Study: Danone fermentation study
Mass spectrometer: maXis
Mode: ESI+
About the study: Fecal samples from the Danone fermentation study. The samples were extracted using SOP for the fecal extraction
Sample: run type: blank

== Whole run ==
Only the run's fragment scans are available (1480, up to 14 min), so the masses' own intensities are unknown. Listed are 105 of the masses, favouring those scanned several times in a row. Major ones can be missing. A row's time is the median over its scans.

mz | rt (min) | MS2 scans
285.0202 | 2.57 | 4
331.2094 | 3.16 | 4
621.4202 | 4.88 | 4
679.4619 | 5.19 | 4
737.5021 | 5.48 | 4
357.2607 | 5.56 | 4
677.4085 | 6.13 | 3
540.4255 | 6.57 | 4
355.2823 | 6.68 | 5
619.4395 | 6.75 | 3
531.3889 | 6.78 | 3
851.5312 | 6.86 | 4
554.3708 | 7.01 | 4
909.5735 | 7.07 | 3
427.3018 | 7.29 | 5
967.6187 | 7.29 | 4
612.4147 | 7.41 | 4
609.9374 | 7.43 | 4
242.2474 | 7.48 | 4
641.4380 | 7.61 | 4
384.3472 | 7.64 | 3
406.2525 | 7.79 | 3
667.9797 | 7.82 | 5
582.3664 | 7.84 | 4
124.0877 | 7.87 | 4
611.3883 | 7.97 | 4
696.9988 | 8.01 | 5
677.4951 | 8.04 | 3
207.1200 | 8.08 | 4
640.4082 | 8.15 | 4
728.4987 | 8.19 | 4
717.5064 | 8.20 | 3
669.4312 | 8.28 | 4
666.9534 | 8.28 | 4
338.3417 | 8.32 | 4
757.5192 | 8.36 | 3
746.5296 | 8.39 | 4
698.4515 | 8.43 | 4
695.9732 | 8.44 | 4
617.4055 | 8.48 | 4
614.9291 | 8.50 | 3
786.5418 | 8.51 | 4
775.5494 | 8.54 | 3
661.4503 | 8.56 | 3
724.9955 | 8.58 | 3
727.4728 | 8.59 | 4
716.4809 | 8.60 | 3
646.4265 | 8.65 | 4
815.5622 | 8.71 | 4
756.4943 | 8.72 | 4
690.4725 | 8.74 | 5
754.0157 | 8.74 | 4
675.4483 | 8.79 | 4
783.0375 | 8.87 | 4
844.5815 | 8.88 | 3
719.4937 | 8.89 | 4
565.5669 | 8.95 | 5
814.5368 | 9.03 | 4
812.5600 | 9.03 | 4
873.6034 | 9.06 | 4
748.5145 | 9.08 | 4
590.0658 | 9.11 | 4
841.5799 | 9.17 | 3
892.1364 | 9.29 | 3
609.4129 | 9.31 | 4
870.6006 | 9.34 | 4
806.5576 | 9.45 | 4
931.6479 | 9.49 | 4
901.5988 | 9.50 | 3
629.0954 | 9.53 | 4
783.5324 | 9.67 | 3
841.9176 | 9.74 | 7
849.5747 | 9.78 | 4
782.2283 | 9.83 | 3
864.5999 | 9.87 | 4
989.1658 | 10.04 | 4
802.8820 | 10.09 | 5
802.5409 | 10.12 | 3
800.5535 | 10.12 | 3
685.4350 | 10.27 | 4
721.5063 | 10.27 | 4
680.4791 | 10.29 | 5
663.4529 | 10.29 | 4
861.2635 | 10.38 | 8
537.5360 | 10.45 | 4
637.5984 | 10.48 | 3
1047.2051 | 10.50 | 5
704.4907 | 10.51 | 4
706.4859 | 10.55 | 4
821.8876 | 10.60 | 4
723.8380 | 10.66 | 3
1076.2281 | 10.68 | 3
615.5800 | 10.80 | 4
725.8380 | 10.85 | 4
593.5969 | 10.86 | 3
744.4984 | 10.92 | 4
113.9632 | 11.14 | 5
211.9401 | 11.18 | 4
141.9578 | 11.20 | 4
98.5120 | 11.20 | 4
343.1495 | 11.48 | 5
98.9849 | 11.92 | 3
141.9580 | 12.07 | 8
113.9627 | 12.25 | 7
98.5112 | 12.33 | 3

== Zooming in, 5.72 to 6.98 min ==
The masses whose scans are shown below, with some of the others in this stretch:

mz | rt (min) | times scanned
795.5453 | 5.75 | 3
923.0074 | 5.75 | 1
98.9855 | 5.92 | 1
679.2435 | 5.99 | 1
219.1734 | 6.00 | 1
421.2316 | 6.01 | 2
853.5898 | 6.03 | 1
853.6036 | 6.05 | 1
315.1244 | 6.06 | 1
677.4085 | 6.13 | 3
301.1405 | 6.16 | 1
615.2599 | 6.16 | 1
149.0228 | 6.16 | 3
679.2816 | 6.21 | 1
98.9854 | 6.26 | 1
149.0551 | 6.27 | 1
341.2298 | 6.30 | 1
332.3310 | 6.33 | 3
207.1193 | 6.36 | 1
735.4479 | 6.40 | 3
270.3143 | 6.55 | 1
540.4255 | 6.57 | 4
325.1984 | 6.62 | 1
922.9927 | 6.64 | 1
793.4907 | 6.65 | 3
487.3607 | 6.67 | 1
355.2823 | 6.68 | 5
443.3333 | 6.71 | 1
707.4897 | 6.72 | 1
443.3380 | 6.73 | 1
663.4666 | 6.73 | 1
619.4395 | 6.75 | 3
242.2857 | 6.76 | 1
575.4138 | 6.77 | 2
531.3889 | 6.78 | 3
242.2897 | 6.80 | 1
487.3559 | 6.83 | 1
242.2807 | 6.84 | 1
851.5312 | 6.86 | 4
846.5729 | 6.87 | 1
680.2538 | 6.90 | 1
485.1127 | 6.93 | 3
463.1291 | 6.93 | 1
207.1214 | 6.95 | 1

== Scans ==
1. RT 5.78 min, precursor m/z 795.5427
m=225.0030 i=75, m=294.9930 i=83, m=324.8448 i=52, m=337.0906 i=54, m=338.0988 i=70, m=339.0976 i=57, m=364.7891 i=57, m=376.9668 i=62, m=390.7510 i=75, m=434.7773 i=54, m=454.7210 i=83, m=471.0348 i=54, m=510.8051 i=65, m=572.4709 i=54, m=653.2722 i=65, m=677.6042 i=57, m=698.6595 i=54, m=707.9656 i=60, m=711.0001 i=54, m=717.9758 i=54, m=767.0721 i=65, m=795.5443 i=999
Best ion formula, uncertain: C39H80NaO14+. Another ion of the same compound would help confirm this.

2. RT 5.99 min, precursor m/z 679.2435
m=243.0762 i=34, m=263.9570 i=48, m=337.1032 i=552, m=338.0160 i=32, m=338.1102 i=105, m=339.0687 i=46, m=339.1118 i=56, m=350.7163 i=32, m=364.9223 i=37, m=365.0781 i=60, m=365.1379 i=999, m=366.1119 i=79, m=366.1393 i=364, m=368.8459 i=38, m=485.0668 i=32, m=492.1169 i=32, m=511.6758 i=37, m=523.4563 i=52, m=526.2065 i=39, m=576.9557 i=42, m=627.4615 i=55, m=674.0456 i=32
Ranked ion formulas (unconfirmed): C23H44N4O17P+ 0.11.

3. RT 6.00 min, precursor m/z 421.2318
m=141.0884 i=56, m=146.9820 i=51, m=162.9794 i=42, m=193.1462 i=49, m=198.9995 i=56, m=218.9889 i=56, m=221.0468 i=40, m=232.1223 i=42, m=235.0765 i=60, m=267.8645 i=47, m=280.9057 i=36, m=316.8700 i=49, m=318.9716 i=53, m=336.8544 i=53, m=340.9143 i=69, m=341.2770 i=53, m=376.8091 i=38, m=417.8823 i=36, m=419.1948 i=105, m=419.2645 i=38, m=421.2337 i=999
Best ion formula, uncertain: C18H39NaO7P+. This scan alone may not settle the call.

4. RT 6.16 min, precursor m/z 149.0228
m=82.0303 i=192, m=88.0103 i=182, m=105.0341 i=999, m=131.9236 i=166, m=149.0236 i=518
Best ion formula, uncertain: C8H5O3+. (p = 0.67).
Assigned peaks: 105.0341 C7H5O+ (loss of CO2) | 149.0236 precursor

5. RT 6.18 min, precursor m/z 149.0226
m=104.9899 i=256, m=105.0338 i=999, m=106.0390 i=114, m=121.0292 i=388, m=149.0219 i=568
Ion formula C8H5O3+; adduct and structure open. This scan alone may not settle the call. (p = 0.94).
Assigned peaks: 105.0338 C7H5O+ (loss of CO2) | 121.0292 C7H5O2+ (loss of CO) | 149.0219 precursor

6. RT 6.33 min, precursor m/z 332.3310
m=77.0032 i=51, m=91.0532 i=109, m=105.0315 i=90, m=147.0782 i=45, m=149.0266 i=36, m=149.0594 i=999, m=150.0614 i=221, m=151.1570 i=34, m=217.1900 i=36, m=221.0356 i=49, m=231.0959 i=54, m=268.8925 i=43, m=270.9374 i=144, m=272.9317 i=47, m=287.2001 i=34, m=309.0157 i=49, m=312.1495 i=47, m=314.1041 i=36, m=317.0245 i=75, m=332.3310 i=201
Best ion formula, uncertain: C23H42N+. Much of the strong signal is not assigned to this ion.

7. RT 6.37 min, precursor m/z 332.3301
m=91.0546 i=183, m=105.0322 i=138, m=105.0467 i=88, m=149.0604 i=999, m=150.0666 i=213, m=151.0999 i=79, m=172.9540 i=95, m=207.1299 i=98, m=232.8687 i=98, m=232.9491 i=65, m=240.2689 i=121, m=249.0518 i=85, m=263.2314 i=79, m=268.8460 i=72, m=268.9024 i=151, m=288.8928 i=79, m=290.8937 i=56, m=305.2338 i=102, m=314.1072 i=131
Best ion formula, uncertain: C23H42N+. This scan alone may not settle the call. Much of the strong signal is not assigned to this ion.

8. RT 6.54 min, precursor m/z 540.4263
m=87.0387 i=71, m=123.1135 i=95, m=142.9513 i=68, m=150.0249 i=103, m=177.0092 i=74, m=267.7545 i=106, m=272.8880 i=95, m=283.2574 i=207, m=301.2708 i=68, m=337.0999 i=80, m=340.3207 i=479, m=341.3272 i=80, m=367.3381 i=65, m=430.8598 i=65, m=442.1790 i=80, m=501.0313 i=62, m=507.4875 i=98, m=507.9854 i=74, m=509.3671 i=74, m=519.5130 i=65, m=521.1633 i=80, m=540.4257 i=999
Best ion formula, uncertain: C31H58NO6+.

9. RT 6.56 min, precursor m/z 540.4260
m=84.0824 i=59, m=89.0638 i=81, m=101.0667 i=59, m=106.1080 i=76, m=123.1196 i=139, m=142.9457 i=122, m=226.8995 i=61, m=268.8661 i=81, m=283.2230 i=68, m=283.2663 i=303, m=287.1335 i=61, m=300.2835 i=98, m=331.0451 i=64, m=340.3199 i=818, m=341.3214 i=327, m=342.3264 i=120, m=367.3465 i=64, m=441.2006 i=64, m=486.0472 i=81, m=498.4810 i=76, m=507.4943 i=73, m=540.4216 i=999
Best ion formula, uncertain: C31H58NO6+.

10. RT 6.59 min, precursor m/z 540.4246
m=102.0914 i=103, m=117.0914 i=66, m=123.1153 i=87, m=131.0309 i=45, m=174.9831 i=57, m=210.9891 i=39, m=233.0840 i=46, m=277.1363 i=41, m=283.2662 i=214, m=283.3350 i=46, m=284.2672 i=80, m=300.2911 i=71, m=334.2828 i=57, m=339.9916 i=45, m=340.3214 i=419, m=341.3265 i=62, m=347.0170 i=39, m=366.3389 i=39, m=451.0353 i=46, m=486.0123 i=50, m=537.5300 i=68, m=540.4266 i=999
Best ion formula, uncertain: C31H58NO6+.

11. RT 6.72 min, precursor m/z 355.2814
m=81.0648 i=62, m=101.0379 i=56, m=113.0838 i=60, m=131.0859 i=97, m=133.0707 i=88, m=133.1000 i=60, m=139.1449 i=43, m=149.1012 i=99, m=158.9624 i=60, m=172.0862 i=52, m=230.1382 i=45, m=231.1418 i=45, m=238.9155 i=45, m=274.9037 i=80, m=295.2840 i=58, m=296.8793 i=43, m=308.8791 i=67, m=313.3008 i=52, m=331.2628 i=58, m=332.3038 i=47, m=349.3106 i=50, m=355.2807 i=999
Ion formula C19H40NaO4+; adduct and structure open. Another ion of the same compound would help confirm this.

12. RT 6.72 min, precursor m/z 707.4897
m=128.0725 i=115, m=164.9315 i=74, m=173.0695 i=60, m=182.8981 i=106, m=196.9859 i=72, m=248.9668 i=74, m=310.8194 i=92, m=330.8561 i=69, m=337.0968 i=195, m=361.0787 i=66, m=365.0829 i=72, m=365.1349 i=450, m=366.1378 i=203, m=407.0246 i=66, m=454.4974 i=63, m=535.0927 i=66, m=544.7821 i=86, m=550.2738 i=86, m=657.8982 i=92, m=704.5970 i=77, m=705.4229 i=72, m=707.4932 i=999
Best ion formula, uncertain: C35H72NaO12+. Another ion of the same compound would help confirm this.

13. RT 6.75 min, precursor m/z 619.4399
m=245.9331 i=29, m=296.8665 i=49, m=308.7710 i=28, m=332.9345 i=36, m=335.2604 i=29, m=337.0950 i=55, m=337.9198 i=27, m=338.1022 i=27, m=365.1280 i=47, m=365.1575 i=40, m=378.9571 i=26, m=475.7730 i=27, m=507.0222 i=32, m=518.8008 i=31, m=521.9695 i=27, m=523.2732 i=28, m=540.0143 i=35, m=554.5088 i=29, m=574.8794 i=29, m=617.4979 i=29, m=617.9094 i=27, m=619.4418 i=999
Best ion formula, uncertain: C31H64NaO10+. Another ion of the same compound would help confirm this.

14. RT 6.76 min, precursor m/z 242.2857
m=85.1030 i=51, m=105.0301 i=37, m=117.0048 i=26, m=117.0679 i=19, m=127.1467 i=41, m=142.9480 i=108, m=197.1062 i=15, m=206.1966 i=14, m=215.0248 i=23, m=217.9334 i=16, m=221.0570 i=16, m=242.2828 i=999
Best ion formula, uncertain: C16H36N+. This scan alone may not settle the call.

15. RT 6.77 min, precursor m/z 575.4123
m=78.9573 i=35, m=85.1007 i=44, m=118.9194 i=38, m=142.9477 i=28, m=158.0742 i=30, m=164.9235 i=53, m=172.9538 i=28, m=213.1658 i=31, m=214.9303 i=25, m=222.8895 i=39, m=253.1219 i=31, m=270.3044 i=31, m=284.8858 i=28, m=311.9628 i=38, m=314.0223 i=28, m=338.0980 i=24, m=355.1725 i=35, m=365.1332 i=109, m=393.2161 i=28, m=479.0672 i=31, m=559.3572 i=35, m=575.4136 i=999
Ion formula C29H60NaO9+; adduct and structure open. Another ion of the same compound would help confirm this.

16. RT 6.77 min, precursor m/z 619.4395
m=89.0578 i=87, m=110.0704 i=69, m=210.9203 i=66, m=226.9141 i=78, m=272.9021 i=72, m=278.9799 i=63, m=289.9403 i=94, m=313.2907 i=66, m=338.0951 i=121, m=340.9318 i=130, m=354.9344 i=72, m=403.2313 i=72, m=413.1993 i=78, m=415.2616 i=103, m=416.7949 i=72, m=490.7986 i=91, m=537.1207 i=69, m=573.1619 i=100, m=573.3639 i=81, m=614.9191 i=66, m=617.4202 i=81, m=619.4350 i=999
Ion formula C31H64NaO10+; adduct and structure open. Another ion of the same compound would help confirm this.

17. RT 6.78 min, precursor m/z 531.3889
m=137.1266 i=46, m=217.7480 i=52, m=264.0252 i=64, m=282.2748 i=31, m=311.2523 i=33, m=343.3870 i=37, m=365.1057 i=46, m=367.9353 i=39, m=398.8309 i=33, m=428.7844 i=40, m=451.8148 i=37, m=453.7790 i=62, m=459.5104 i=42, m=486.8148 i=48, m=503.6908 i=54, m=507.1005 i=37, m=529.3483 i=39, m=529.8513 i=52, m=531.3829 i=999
Best ion formula, uncertain: C27H56NaO8+. Another ion of the same compound would help confirm this.

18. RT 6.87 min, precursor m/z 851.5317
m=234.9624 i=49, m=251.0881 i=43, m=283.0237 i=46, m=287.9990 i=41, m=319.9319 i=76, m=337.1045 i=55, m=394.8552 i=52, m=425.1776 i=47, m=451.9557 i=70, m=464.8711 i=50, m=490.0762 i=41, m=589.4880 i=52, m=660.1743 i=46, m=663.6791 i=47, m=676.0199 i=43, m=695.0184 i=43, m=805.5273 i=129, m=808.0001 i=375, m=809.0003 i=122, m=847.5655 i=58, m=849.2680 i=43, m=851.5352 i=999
Losses from the precursor: CH2O2 to 805.5273.

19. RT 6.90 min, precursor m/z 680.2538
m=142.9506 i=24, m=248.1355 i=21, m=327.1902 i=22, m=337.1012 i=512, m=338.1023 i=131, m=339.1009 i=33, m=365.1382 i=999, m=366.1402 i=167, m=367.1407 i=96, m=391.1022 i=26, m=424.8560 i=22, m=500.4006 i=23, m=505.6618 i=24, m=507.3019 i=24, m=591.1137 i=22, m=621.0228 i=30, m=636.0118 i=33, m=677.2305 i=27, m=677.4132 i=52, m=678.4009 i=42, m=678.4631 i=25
Ranked ion formulas (unconfirmed): C32H42NO15+ 0.50. If right, neutral C32H38O15, [M+NH4]+.

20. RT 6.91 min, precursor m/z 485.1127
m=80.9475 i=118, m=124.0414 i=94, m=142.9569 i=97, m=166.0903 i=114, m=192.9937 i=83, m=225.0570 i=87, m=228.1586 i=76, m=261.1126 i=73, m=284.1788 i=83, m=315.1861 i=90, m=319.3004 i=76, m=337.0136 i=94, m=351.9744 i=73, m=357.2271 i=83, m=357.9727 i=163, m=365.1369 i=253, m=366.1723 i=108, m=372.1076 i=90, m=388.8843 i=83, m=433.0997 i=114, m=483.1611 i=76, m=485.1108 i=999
Ion formula C23H21F3N2NaO3S+; adduct and structure open. Another ion of the same compound would help confirm this.

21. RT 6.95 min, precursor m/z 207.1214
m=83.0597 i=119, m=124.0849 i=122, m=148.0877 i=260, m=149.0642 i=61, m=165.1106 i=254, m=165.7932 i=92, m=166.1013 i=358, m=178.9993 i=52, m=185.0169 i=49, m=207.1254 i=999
Losses from the precursor: C2H2O to 165.1106. By mass alone: 83.0597 C4H7N2+.

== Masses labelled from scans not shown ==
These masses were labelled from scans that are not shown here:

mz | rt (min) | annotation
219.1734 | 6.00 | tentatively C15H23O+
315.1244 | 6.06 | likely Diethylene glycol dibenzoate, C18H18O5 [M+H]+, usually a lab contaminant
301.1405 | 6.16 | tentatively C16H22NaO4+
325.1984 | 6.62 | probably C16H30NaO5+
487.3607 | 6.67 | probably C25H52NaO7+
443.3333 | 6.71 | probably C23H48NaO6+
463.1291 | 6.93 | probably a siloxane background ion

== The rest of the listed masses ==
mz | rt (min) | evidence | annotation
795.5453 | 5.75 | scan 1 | tentatively C39H80NaO14+
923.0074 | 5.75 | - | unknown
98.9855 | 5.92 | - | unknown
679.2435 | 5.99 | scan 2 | unknown
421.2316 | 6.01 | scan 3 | tentatively C18H39NaO7P+
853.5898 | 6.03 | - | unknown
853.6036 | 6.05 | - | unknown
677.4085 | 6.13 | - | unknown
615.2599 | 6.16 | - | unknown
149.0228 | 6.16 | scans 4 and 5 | tentatively C8H5O3+
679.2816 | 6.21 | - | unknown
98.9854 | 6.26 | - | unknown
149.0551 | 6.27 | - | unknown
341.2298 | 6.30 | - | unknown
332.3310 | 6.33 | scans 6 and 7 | tentatively C23H42N+ (the spectrum may be mixed)
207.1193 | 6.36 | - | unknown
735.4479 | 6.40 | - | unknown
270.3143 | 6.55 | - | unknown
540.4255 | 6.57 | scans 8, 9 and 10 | tentatively C31H58NO6+
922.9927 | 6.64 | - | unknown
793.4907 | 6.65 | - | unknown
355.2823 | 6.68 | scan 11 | probably C19H40NaO4+
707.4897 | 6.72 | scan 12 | tentatively C35H72NaO12+
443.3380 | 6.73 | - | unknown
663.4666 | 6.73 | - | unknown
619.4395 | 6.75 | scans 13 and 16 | tentatively C31H64NaO10+
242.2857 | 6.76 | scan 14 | tentatively C16H36N+
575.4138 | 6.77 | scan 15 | probably C29H60NaO9+
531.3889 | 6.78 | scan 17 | tentatively C27H56NaO8+
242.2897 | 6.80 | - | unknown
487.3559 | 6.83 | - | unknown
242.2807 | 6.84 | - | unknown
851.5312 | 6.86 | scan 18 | unknown
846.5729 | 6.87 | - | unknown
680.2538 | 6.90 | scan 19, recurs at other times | unknown (perhaps background, or a peak's tail)
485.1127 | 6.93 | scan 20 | probably C23H21F3N2NaO3S+
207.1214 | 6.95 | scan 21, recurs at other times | unknown (perhaps background, or a peak's tail)